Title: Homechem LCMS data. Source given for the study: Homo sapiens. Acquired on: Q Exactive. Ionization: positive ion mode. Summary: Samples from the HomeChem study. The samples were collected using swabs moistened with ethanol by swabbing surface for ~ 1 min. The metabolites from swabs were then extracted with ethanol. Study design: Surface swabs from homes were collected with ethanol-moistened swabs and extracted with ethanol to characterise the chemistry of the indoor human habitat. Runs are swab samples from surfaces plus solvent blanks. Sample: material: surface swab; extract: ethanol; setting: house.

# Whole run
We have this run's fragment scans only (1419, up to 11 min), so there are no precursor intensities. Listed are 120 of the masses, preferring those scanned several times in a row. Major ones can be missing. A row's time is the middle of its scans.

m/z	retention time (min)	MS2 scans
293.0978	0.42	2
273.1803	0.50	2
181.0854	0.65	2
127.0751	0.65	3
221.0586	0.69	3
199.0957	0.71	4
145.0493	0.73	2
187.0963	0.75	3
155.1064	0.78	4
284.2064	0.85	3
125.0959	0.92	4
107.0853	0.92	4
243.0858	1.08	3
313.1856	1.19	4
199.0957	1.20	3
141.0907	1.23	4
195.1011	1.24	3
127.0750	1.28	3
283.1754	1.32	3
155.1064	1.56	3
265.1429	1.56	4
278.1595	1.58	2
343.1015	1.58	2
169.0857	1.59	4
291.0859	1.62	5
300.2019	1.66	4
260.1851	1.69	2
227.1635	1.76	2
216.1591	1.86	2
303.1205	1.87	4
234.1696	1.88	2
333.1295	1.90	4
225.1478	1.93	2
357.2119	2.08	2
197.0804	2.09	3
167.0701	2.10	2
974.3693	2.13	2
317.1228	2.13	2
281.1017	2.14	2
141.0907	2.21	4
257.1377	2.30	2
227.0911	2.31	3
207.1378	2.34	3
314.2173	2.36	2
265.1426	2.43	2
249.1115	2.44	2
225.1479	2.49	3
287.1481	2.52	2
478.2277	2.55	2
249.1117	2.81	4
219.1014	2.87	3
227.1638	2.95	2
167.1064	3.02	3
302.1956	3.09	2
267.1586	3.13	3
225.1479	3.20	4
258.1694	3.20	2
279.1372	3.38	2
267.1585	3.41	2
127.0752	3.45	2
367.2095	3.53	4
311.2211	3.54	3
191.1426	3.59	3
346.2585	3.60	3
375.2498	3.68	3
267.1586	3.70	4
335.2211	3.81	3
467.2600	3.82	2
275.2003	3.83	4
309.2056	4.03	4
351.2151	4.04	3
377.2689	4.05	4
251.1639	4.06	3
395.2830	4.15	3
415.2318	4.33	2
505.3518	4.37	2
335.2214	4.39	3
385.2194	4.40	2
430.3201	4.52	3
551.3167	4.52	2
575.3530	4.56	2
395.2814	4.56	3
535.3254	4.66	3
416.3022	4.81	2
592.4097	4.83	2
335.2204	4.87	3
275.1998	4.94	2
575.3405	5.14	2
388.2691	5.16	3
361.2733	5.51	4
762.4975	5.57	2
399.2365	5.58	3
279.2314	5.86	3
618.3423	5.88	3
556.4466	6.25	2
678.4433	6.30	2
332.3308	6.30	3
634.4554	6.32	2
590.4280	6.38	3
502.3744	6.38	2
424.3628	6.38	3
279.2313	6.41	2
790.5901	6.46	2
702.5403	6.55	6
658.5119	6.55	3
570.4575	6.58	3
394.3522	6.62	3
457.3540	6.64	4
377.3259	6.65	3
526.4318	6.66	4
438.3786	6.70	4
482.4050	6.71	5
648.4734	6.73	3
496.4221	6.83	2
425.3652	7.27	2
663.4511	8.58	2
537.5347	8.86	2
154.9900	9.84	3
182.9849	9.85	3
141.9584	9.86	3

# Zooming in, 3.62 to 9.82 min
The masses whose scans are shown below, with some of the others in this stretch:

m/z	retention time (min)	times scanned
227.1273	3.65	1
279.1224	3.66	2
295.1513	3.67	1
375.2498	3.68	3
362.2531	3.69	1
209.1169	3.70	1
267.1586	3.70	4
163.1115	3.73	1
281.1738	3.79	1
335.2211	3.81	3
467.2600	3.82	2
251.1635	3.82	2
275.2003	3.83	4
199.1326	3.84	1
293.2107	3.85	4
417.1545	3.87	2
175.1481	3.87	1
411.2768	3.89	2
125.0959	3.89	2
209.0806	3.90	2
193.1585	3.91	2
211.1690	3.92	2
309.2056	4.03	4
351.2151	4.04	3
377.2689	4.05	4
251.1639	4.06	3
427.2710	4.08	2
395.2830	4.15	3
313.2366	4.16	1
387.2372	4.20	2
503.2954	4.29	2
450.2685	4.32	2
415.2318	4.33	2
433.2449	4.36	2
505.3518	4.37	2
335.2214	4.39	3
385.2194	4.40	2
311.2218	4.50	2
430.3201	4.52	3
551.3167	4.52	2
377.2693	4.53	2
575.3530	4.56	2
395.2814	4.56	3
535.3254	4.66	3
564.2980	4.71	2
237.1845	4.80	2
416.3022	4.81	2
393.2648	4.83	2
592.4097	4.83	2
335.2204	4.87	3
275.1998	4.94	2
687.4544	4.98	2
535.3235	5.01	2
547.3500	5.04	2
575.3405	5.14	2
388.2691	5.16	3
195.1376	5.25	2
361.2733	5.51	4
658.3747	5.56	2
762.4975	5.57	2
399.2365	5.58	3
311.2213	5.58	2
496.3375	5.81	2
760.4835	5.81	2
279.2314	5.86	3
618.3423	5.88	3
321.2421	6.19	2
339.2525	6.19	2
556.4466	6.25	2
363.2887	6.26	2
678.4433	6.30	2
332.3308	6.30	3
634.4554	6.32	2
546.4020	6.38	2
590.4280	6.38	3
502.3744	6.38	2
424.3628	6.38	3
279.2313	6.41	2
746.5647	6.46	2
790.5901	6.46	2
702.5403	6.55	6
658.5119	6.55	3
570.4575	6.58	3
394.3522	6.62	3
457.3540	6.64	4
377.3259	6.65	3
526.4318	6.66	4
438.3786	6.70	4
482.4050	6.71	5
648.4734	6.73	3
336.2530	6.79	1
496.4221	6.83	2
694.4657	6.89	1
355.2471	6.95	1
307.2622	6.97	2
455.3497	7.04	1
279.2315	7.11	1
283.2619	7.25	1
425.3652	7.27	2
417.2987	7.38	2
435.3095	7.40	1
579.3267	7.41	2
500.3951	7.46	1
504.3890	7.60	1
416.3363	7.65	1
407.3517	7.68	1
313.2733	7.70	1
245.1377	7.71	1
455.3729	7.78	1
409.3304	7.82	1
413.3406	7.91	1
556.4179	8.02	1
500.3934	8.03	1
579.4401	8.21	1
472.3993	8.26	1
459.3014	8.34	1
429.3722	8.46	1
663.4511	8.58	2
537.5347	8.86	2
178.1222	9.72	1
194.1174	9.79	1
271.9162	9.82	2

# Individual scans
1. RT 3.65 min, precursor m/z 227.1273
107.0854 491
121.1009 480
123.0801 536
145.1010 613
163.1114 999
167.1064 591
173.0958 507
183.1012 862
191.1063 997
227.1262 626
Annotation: The ion is C12H19O4+.
Peak assignments:
107.0854 C8H11+
121.1009 C9H13+
123.0801 C8H11O+
145.1010 C11H13+
163.1114 C11H15O+ loss of CH2O2 + H2O
167.1064 C10H15O2+ loss of C2H4O2
173.0958 C12H13O+ loss of 3 H2O
183.1012 C10H15O3+ loss of C2H4O
191.1063 C12H15O2+ loss of 2 H2O
227.1262 C12H19O4+ precursor

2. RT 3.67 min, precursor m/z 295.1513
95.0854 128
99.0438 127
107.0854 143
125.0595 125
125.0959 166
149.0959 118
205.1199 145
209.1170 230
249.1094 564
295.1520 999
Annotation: The ion is C14H24NaO5+. Another ion of the same compound would help confirm this.
Peak assignments:
95.0854 C7H11+
99.0438 C5H7O2+
107.0854 C8H11+
125.0595 C7H9O2+
149.0959 C10H13O+
205.1199 C11H18NaO2+ loss of C3H6O3
209.1170 C12H17O3+
249.1094 C12H18NaO4+ loss of C2H6O
295.1520 C14H24NaO5+ precursor

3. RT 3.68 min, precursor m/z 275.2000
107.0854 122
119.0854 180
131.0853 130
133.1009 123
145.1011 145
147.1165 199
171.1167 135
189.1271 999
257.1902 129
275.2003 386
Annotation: The ion is C18H27O2+.
Peak assignments:
107.0854 C8H11+
119.0854 C9H11+
131.0853 C10H11+
133.1009 C10H13+
145.1011 C11H13+
147.1165 C11H15+
171.1167 C13H15+
189.1271 C13H17O+ loss of C5H10O
257.1902 C18H25O+ loss of H2O
275.2003 C18H27O2+ precursor

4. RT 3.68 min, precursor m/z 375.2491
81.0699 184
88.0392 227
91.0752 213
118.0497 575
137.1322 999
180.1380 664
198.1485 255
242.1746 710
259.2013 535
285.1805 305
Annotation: Ion C18H35N2O6+, likely [M+H]+ of C18H34N2O6; structure open.
Peak assignments:
81.0699 C6H9+
88.0392 C3H6NO2+
91.0752 C4H11O2+
118.0497 C4H8NO3+
137.1322 C10H17+
180.1380 C11H18NO+
198.1485 C11H20NO2+
242.1746 C13H24NO3+
259.2013 C13H27N2O3+
285.1805 C14H25N2O4+ loss of C4H10O2

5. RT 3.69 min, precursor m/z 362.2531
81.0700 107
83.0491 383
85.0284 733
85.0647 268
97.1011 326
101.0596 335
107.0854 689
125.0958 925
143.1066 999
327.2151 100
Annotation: Ion C18H36NO6+, likely [M+NH4]+ of C18H32O6; structure open.
Peak assignments:
81.0700 C6H9+
83.0491 C5H7O+
85.0284 C4H5O2+
85.0647 C5H9O+
97.1011 C7H13+
101.0596 C5H9O2+
107.0854 C8H11+
143.1066 C8H15O2+
327.2151 C18H31O5+ loss of H2O + NH3

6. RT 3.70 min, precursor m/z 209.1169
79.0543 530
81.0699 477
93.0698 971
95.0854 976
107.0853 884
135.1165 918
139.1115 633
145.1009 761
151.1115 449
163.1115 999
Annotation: The ion is C12H17O3+.
Peak assignments:
79.0543 C6H7+
81.0699 C6H9+
93.0698 C7H9+
95.0854 C7H11+
107.0853 C8H11+
135.1165 C10H15+ loss of C2H2O3
139.1115 C9H15O+ loss of C3H2O2
145.1009 C11H13+ loss of CH2O2 + H2O
151.1115 C10H15O+ loss of C2H2O2
163.1115 C11H15O+ loss of CH2O2

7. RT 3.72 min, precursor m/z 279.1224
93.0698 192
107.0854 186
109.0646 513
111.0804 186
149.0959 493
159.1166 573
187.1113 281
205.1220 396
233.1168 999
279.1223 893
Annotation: Ion C15H19O5+, likely [M+H]+ of C15H18O5; structure open.
Peak assignments:
93.0698 C7H9+
107.0854 C8H11+
109.0646 C7H9O+
111.0804 C7H11O+
149.0959 C10H13O+
159.1166 C12H15+
187.1113 C13H15O+ loss of C2H4O4
205.1220 C13H17O2+ loss of C2H2O3
233.1168 C14H17O3+ loss of CH2O2
279.1223 C15H19O5+ precursor

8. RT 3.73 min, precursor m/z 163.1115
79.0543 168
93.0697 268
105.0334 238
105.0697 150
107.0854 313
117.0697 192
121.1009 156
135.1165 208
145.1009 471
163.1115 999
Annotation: The ion is C11H15O+.
Peak assignments:
79.0543 C6H7+ loss of C5H8O
93.0697 C7H9+ loss of C4H6O
105.0334 C7H5O+ loss of C4H10
105.0697 C8H9+ loss of C3H6O
107.0854 C8H11+ loss of C3H4O
117.0697 C9H9+ loss of C2H6O
121.1009 C9H13+ loss of C2H2O
135.1165 C10H15+ loss of CO
145.1009 C11H13+ loss of H2O
163.1115 C11H15O+ precursor

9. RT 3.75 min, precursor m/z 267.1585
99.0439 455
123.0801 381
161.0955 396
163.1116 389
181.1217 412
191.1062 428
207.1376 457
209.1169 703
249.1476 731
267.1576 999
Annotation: The ion is C15H23O4+.
Peak assignments:
99.0439 C5H7O2+
123.0801 C8H11O+
161.0955 C11H13O+
163.1116 C11H15O+
181.1217 C11H17O2+ loss of C4H6O2
191.1062 C12H15O2+ loss of C3H8O2
207.1376 C13H19O2+ loss of C2H4O2
209.1169 C12H17O3+ loss of C3H6O
249.1476 C15H21O3+ loss of H2O
267.1576 C15H23O4+ precursor

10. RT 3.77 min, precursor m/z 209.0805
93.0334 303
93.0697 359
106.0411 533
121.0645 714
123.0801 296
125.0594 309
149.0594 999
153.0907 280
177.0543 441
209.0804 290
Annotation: The ion is C11H13O4+.
Peak assignments:
93.0334 C6H5O+
93.0697 C7H9+
106.0411 C7H6O+•
121.0645 C8H9O+ loss of C3H4O3
123.0801 C8H11O+ loss of C3H2O3
125.0594 C7H9O2+ loss of C4H4O2
149.0594 C9H9O2+ loss of C2H4O2
153.0907 C9H13O2+ loss of C2O2
177.0543 C10H9O3+ loss of CH4O
209.0804 C11H13O4+ precursor

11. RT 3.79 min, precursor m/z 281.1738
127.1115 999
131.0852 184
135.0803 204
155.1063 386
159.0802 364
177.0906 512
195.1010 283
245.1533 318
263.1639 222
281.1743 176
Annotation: The ion is C16H25O4+.
Peak assignments:
127.1115 C8H15O+
131.0852 C10H11+
135.0803 C9H11O+
155.1063 C9H15O2+
177.0906 C11H13O2+
195.1010 C11H15O3+ loss of C5H10O
245.1533 C16H21O2+ loss of 2 H2O
263.1639 C16H23O3+ loss of H2O
281.1743 C16H25O4+ precursor

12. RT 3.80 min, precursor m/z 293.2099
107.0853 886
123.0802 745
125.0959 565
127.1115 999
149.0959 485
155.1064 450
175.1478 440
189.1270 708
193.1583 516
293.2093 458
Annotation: The ion is C18H29O3+.
Peak assignments:
107.0853 C8H11+
123.0802 C8H11O+
127.1115 C8H15O+
149.0959 C10H13O+
155.1064 C9H15O2+
175.1478 C13H19+
189.1270 C13H17O+
193.1583 C13H21O+
293.2093 C18H29O3+ precursor

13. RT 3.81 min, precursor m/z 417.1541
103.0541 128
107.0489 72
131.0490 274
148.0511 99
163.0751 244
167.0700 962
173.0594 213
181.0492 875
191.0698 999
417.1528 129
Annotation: The ion is C22H25O8+.
Peak assignments:
103.0541 C8H7+
107.0489 C7H7O+
131.0490 C9H7O+
163.0751 C10H11O2+
167.0700 C9H11O3+
173.0594 C11H9O2+
181.0492 C9H9O4+
191.0698 C11H11O3+
417.1528 C22H25O8+ precursor

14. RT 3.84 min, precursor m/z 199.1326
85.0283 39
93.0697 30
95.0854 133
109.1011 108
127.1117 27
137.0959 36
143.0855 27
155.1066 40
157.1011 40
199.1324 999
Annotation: The ion is C11H19O3+.
Peak assignments:
85.0283 C4H5O2+
93.0697 C7H9+
95.0854 C7H11+
109.1011 C8H13+ loss of C3H6O3
127.1117 C8H15O+ loss of C3H4O2
137.0959 C9H13O+ loss of C2H6O2
155.1066 C9H15O2+ loss of C2H4O
199.1324 C11H19O3+ precursor

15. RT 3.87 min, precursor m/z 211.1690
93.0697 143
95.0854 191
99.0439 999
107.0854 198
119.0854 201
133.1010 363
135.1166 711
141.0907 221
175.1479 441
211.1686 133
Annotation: Ion C13H23O2+, likely [M+H]+ of C13H22O2; structure open.
Peak assignments:
93.0697 C7H9+
95.0854 C7H11+
99.0439 C5H7O2+
107.0854 C8H11+
133.1010 C10H13+
135.1166 C10H15+ loss of C3H8O2
141.0907 C8H13O2+ loss of C5H10
175.1479 C13H19+ loss of 2 H2O
211.1686 C13H23O2+ precursor

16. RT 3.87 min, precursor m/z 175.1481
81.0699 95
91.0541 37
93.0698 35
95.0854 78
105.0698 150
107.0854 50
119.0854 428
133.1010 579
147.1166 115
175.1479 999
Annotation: Appears at about the same time as scan 15, and together they fit one molecule, C13H22O2, as [M+H]+ there and [M+H-2H2O]+ here. That would make the ion C13H19+.
Peak assignments:
81.0699 C6H9+ loss of C7H10
91.0541 C7H7+ loss of C6H12
93.0698 C7H9+ loss of C6H10
95.0854 C7H11+ loss of C6H8
105.0698 C8H9+ loss of C5H10
107.0854 C8H11+ loss of C5H8
119.0854 C9H11+ loss of C4H8
133.1010 C10H13+ loss of C3H6
147.1166 C11H15+ loss of C2H4
175.1479 C13H19+ precursor

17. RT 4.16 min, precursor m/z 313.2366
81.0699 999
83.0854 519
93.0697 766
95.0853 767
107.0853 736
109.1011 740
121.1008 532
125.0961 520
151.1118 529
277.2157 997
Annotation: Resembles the [M+H]+ spectrum of FA 18:2;O (m/z 297.2424); the precursor differs by +O. That gives C18H32O4 ([M+H]+). Treat the relationship as a lead only.
Peak assignments:
81.0699 C6H9+
83.0854 C6H11+
93.0697 C7H9+
95.0853 C7H11+
107.0853 C8H11+
109.1011 C8H13+
121.1008 C9H13+
151.1118 C10H15O+
277.2157 C18H29O2+ loss of 2 H2O

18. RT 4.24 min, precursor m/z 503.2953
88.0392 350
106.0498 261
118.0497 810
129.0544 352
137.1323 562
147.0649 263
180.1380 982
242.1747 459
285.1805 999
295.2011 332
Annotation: Ion C24H43N2O9+, likely [M+H]+ of C24H42N2O9; structure open.
Peak assignments:
88.0392 C3H6NO2+
106.0498 C3H8NO3+
118.0497 C4H8NO3+
129.0544 C6H9O3+
137.1323 C10H17+
147.0649 C6H11O4+
180.1380 C11H18NO+
242.1747 C13H24NO3+
285.1805 C14H25N2O4+
295.2011 C16H27N2O3+

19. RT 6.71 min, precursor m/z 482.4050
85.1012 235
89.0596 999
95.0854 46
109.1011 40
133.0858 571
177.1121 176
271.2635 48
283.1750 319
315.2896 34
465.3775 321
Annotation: Ion C25H56NO7+, likely [M+NH4]+ of C25H52O7; structure open.
Peak assignments:
85.1012 C6H13+
95.0854 C7H11+
109.1011 C8H13+
283.1750 C12H27O7+
465.3775 C25H53O7+ loss of NH3

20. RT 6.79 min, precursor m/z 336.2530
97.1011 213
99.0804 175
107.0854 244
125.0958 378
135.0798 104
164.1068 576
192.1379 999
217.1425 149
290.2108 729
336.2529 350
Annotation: The ion is C20H34NO3+.
Peak assignments:
97.1011 C7H13+
99.0804 C6H11O+
107.0854 C8H11+
135.0798 C9H11O+
164.1068 C10H14NO+
192.1379 C12H18NO+
290.2108 C18H28NO2+ loss of C2H6O
336.2529 C20H34NO3+ precursor

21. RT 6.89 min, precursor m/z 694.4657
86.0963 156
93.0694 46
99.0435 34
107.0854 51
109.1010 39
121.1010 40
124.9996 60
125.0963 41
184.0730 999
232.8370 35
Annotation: The ion is C35H69NO10P+. Likely class: Glycerophospholipids.
Peak assignments:
86.0963 C5H12N+
93.0694 C7H9+
107.0854 C8H11+
124.9996 C2H6O4P+
184.0730 C5H15NO4P+

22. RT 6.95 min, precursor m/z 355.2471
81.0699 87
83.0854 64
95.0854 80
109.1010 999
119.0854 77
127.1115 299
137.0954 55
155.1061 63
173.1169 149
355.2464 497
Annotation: The ion is C20H35O5+.
Peak assignments:
81.0699 C6H9+
83.0854 C6H11+
95.0854 C7H11+
109.1010 C8H13+
119.0854 C9H11+
127.1115 C8H15O+
137.0954 C9H13O+
155.1061 C9H15O2+
173.1169 C9H17O3+
355.2464 C20H35O5+ precursor

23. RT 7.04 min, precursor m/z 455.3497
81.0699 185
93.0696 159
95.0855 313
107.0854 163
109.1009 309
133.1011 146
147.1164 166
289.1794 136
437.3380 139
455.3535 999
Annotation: Ion formula probably C30H47O3+.
Peak assignments:
81.0699 C6H9+
93.0696 C7H9+
95.0855 C7H11+
107.0854 C8H11+
109.1009 C8H13+
133.1011 C10H13+
147.1164 C11H15+
289.1794 C18H25O3+
455.3535 C30H47O3+ precursor

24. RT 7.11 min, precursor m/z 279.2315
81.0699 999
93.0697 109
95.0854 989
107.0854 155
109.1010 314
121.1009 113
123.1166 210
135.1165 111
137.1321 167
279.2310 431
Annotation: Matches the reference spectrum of FA 18:3: C18H30O2, ion [M+H]+.
Peak assignments:
81.0699 C6H9+
93.0697 C7H9+
95.0854 C7H11+
107.0854 C8H11+
109.1010 C8H13+
121.1009 C9H13+
123.1166 C9H15+
135.1165 C10H15+
137.1321 C10H17+
279.2310 C18H31O2+ precursor

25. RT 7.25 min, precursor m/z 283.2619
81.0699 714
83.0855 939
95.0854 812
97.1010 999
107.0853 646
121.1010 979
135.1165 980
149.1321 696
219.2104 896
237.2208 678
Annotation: C18H34O2, [M+H]+: FA 18:1 or an isomer (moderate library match).
Peak assignments:
81.0699 C6H9+
83.0855 C6H11+
95.0854 C7H11+
97.1010 C7H13+
107.0853 C8H11+
121.1010 C9H13+
135.1165 C10H15+
149.1321 C11H17+
219.2104 C16H27+

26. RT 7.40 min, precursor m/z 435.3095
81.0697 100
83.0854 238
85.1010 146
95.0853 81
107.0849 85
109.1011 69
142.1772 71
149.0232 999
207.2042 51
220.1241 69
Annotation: Ion formula probably C26H43O5+. Another ion of the same compound would help confirm this.
Peak assignments:
81.0697 C6H9+
83.0854 C6H11+
85.1010 C6H13+
95.0853 C7H11+
107.0849 C8H11+
109.1011 C8H13+
149.0232 C8H5O3+

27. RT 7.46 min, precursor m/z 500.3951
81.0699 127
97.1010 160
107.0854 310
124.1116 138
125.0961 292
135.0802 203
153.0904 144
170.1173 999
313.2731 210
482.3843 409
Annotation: Ion C28H54NO6+, likely [M+H]+ of C28H53NO6; structure open. Likely class: Glycerolipids.
Peak assignments:
81.0699 C6H9+
97.1010 C7H13+
107.0854 C8H11+
124.1116 C8H14N+
135.0802 C9H11O+
153.0904 C9H13O2+
170.1173 C9H16NO2+
313.2731 C19H37O3+
482.3843 C28H52NO5+ loss of H2O

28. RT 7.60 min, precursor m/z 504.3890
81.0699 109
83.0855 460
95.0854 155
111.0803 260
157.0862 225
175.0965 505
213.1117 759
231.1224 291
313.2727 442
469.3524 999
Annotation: Ion C27H54NO7+, likely [M+NH4]+ of C27H50O7; structure open. Likely class: Glycerolipids.
Peak assignments:
81.0699 C6H9+
83.0855 C6H11+
95.0854 C7H11+
111.0803 C7H11O+
157.0862 C8H13O3+
175.0965 C8H15O4+
213.1117 C11H17O4+
231.1224 C11H19O5+
313.2727 C19H37O3+
469.3524 C27H49O6+ loss of H2O + NH3

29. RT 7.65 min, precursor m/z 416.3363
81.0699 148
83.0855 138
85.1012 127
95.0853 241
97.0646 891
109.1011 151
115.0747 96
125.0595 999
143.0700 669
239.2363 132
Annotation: The ion is C23H46NO5+.
Peak assignments:
81.0699 C6H9+
83.0855 C6H11+
85.1012 C6H13+
95.0853 C7H11+
97.0646 C6H9O+
109.1011 C8H13+
115.0747 C6H11O2+
125.0595 C7H9O2+
143.0700 C7H11O3+
239.2363 C16H31O+

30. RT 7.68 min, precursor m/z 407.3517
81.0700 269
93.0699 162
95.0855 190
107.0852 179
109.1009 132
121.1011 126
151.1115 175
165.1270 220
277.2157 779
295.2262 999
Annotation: Ion formula probably C26H47O3+.
Peak assignments:
81.0700 C6H9+
93.0699 C7H9+
95.0855 C7H11+
107.0852 C8H11+
109.1009 C8H13+
121.1011 C9H13+
151.1115 C10H15O+
165.1270 C11H17O+
277.2157 C18H29O2+
295.2262 C18H31O3+

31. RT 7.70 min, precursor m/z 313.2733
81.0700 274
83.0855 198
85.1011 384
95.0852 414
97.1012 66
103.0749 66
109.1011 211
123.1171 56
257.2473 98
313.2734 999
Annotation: The ion is C19H37O3+.
Peak assignments:
81.0700 C6H9+
83.0855 C6H11+
85.1011 C6H13+
95.0852 C7H11+
97.1012 C7H13+
103.0749 C5H11O2+
109.1011 C8H13+
123.1171 C9H15+
257.2473 C16H33O2+ loss of C3H4O
313.2734 C19H37O3+ precursor

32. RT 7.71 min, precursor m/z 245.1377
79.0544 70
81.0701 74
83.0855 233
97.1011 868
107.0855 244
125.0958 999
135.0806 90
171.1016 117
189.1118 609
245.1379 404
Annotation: The ion is C12H21O5+.
Peak assignments:
79.0544 C6H7+
81.0701 C6H9+
83.0855 C6H11+
97.1011 C7H13+
107.0855 C8H11+
135.0806 C9H11O+
171.1016 C9H15O3+ loss of C3H6O2
189.1118 C9H17O4+ loss of C3H4O
245.1379 C12H21O5+ precursor

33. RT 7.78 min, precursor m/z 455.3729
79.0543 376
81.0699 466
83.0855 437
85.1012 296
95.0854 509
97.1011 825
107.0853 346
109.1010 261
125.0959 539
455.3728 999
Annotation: Ion formula probably C27H51O5+. Another ion of the same compound would help confirm this.
Peak assignments:
79.0543 C6H7+
81.0699 C6H9+
83.0855 C6H11+
85.1012 C6H13+
95.0854 C7H11+
97.1011 C7H13+
107.0853 C8H11+
109.1010 C8H13+
455.3728 C27H51O5+ precursor

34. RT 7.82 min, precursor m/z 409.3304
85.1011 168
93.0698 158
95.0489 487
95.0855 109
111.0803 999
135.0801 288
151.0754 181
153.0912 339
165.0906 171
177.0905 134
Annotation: Ion C25H45O4+, likely [M+H]+ of C25H44O4; structure open.
Peak assignments:
85.1011 C6H13+
93.0698 C7H9+
95.0489 C6H7O+
95.0855 C7H11+
111.0803 C7H11O+
135.0801 C9H11O+
151.0754 C9H11O2+
153.0912 C9H13O2+
165.0906 C10H13O2+
177.0905 C11H13O2+

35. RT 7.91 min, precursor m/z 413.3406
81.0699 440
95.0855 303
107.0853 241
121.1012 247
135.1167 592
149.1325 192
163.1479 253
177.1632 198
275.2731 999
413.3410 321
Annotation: The ion is C28H45O2+.
Peak assignments:
81.0699 C6H9+
95.0855 C7H11+
107.0853 C8H11+
121.1012 C9H13+
135.1167 C10H15+
149.1325 C11H17+
163.1479 C12H19+
177.1632 C13H21+
275.2731 C20H35+
413.3410 C28H45O2+ precursor

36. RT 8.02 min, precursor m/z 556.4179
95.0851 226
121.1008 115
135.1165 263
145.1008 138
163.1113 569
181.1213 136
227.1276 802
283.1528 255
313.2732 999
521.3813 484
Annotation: Ion C31H58NO7+, likely [M+NH4]+ of C31H54O7; structure open.
Peak assignments:
95.0851 C7H11+
121.1008 C9H13+
135.1165 C10H15+
145.1008 C11H13+
163.1113 C11H15O+
181.1213 C11H17O2+
227.1276 C12H19O4+
283.1528 C15H23O5+
313.2732 C19H37O3+
521.3813 C31H53O6+ loss of H2O + NH3

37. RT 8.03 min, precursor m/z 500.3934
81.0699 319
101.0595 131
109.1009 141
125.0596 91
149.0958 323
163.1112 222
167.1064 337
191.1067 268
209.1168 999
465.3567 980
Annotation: The ion is C28H54NO6+.
Peak assignments:
81.0699 C6H9+
101.0595 C5H9O2+
109.1009 C8H13+
125.0596 C7H9O2+
149.0958 C10H13O+
163.1112 C11H15O+
167.1064 C10H15O2+
191.1067 C12H15O2+
209.1168 C12H17O3+
465.3567 C28H49O5+ loss of H2O + NH3

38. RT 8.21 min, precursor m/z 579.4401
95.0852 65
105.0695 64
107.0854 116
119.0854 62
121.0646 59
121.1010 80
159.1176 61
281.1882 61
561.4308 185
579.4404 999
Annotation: The ion is C38H59O4+.
Peak assignments:
95.0852 C7H11+
105.0695 C8H9+
107.0854 C8H11+
119.0854 C9H11+
121.0646 C8H9O+
121.1010 C9H13+
561.4308 C38H57O3+ loss of H2O
579.4404 C38H59O4+ precursor

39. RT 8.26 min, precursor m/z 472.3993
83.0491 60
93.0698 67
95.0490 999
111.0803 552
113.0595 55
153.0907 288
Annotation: Formula only (level 4): ion C27H54NO5+; adduct uncertain.
Peak assignments:
83.0491 C5H7O+
93.0698 C7H9+
95.0490 C6H7O+
111.0803 C7H11O+
113.0595 C6H9O2+
153.0907 C9H13O2+

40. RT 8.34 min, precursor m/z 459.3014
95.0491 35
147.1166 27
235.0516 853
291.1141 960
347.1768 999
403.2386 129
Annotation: Ion C28H44O3P+, likely [M+H]+ of C28H43O3P; structure open. Likely class: Benzene and substituted derivatives.
Ranked candidates for C28H43O3P [M+H]+:
bis(2,4-ditert-butylphenyl) hydrogen phosphite, CC(C)(C)c1ccc(OP(O)Oc2ccc(C(C)(C)C)cc2C(C)(C)C)c(C(C)(C)C)c1, p=0.49
bis(3,5-ditert-butylphenyl) hydrogen phosphite, CC(C)(C)c1cc(OP(O)Oc2cc(C(C)(C)C)cc(C(C)(C)C)c2)cc(C(C)(C)C)c1, p=0.03
bis(3,4-ditert-butylphenyl) hydrogen phosphite, CC(C)(C)c1ccc(OP(O)Oc2ccc(C(C)(C)C)c(C(C)(C)C)c2)cc1C(C)(C)C, p=0.03
other, p=0.45
Peak assignments:
235.0516 C12H12O3P+
291.1141 C16H20O3P+
347.1768 C20H28O3P+
403.2386 C24H36O3P+ loss of C4H8

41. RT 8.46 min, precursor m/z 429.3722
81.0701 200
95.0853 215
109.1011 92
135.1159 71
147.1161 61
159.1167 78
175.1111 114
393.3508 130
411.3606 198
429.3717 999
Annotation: Ion C29H49O2+, likely [M+H]+ of C29H48O2; structure open.
Ranked candidates for C29H48O2 [M+H]+:
CCC(CCC(C)C1CCC2C3C(=O)C=C4CC(O)CCC4(C)C3CCC12C)C(C)C, p=0.21
CCC(CCC(C)C1CCC2C3C(C=O)=C4CC(O)CCC4(C)C3CCC12C)C(C)C, p=0.12
Stigmastane-3,6-dione, CCC(CCC(C)C1CCC2C3CC(=O)C4CC(=O)CCC4(C)C3CCC12C)C(C)C, p=0.11
1alpha-Hydroxyvitamin D5, C=C1C(=CC=C2CCCC3(C)C2CCC3C(C)CCC(CC)C(C)C)CC(O)CC1O, p=0.04
other, p=0.52
Peak assignments:
81.0701 C6H9+
95.0853 C7H11+
109.1011 C8H13+
135.1159 C10H15+
147.1161 C11H15+
159.1167 C12H15+
175.1111 C12H15O+
393.3508 C29H45+ loss of 2 H2O
411.3606 C29H47O+ loss of H2O
429.3717 C29H49O2+ precursor

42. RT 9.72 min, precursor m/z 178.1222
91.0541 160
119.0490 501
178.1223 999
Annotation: The ion is C11H16NO+.
Peak assignments:
91.0541 C7H7+ loss of C4H9NO
119.0490 C8H7O+ loss of C3H9N
178.1223 C11H16NO+ precursor

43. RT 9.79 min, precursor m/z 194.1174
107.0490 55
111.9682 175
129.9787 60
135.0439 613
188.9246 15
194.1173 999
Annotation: The ion is C11H16NO2+.
Ranked candidates for C11H16NO2 [M]+:
(4-carboxyphenyl)methyl-trimethylazanium, C[N+](C)(C)Cc1ccc(C(=O)O)cc1, p=0.32
other, p=0.68
Peak assignments:
107.0490 C7H7O+ loss of C4H9NO
135.0439 C8H7O2+ loss of C3H9N
194.1173 C11H16NO2+ precursor

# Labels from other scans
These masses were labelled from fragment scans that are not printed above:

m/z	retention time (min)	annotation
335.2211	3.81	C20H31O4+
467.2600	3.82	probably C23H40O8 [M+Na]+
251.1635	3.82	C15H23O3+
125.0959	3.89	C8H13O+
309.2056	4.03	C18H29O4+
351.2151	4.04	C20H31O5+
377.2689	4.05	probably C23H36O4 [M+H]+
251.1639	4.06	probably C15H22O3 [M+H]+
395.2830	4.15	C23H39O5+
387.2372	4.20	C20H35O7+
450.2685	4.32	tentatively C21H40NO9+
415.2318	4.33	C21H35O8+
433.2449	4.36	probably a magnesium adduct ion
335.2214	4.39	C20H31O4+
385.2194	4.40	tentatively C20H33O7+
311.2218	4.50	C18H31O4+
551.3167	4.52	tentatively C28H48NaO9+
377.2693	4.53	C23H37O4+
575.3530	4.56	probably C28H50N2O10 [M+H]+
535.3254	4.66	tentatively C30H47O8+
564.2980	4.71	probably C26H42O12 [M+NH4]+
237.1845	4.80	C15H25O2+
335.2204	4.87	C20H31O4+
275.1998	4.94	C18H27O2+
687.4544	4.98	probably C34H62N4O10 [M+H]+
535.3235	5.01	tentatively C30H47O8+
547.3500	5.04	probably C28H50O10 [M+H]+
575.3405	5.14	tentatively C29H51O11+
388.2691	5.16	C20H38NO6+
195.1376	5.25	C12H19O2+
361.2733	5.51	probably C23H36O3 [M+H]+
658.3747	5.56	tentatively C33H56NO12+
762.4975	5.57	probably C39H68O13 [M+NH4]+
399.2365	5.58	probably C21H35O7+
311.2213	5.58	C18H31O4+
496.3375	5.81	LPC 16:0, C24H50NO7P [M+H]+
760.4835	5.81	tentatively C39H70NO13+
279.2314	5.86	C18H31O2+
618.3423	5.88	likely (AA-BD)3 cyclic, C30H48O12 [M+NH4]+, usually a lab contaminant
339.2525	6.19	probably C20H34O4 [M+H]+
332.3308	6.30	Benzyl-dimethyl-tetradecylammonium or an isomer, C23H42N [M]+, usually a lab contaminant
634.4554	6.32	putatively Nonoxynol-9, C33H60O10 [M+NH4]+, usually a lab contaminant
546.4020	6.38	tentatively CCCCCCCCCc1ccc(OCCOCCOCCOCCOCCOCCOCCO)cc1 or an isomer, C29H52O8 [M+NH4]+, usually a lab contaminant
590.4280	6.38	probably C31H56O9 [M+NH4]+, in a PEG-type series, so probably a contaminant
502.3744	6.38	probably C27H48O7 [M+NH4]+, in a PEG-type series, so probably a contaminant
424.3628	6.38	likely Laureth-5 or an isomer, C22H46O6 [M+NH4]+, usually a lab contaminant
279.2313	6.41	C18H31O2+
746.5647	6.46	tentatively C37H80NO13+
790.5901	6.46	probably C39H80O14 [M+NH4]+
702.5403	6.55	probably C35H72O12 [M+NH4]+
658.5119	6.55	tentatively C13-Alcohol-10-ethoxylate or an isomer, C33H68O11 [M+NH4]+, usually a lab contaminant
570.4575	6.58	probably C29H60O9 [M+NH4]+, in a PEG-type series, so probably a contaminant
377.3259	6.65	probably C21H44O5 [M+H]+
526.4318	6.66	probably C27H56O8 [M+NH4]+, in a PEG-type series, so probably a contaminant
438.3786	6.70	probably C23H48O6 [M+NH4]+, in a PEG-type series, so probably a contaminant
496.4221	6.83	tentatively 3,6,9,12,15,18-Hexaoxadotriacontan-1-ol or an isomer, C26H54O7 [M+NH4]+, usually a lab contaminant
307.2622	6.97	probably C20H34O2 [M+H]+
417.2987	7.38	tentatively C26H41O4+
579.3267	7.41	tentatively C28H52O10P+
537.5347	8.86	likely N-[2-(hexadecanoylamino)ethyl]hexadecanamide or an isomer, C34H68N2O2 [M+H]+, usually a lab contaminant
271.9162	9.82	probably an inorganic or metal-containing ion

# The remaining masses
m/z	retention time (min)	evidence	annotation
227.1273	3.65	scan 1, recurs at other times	C12H19O4+ (perhaps background, or a peak's tail)
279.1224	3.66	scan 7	probably C15H18O5 [M+H]+
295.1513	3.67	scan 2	probably C14H24NaO5+
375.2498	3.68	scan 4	probably C18H34N2O6 [M+H]+
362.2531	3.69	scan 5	probably C18H32O6 [M+NH4]+
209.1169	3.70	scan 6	C12H17O3+
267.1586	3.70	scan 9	C15H23O4+
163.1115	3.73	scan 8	C11H15O+
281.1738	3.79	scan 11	C16H25O4+
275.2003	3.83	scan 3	C18H27O2+
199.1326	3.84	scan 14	C11H19O3+
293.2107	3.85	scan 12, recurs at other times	C18H29O3+ (perhaps background, or a peak's tail)
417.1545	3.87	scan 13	C22H25O8+
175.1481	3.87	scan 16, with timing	probably [M+H-2H2O]+ of the molecule that gives 211.1690 (C13H22O2)
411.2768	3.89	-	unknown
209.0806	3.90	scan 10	C11H13O4+
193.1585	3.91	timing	probably [M+H-H2O]+ of the molecule that gives 211.1690 (C13H22O2)
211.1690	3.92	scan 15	probably C13H22O2 [M+H]+
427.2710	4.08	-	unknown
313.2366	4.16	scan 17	probably C18H32O4 [M+H]+
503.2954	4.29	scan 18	probably C24H42N2O9 [M+H]+
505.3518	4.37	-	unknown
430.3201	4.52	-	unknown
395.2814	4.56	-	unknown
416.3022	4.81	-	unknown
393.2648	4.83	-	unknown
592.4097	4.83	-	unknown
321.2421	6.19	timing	probably [M+H-H2O]+ of the molecule that gives 339.2525 (C20H34O4)
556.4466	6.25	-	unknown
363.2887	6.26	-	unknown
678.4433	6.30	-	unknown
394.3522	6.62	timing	probably [M+NH4]+ of the molecule that gives 377.3259 (C21H44O5)
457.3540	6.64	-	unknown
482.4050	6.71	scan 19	probably C25H52O7 [M+NH4]+, in a PEG-type series, so probably a contaminant
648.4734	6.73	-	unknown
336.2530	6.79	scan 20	C20H34NO3+
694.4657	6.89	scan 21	C35H69NO10P+
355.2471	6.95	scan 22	C20H35O5+
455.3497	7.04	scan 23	tentatively C30H47O3+
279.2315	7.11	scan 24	putatively FA 18:3, C18H30O2 [M+H]+
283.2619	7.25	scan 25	tentatively FA 18:1 or an isomer, C18H34O2 [M+H]+
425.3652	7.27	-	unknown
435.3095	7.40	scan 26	tentatively C26H43O5+
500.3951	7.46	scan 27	probably C28H53NO6 [M+H]+
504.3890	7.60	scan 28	probably C27H50O7 [M+NH4]+
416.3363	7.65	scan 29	C23H46NO5+
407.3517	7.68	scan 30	tentatively C26H47O3+
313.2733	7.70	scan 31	C19H37O3+
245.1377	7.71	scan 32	C12H21O5+
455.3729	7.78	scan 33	tentatively C27H51O5+
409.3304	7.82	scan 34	probably C25H44O4 [M+H]+
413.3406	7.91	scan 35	C28H45O2+
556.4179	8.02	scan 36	probably C31H54O7 [M+NH4]+
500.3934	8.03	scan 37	C28H54NO6+
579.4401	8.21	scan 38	C38H59O4+
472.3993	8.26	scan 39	C27H54NO5+
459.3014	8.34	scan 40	probably C28H43O3P [M+H]+
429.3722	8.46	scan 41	probably C29H48O2 [M+H]+
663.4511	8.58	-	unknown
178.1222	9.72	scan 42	C11H16NO+
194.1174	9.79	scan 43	C11H16NO2+

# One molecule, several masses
- At 3.92 min, 3 masses probably come from one molecule, C13H22O2: 211.1690 [M+H]+, 193.1585 [M+H-H2O]+ and 175.1481 [M+H-2H2O]+.
- At 6.19 min, 2 masses probably come from one molecule, C20H34O4: 339.2525 [M+H]+ and 321.2421 [M+H-H2O]+.
- At 6.65 min, 2 masses probably come from one molecule, C21H44O5: 377.3259 [M+H]+ and 394.3522 [M+NH4]+.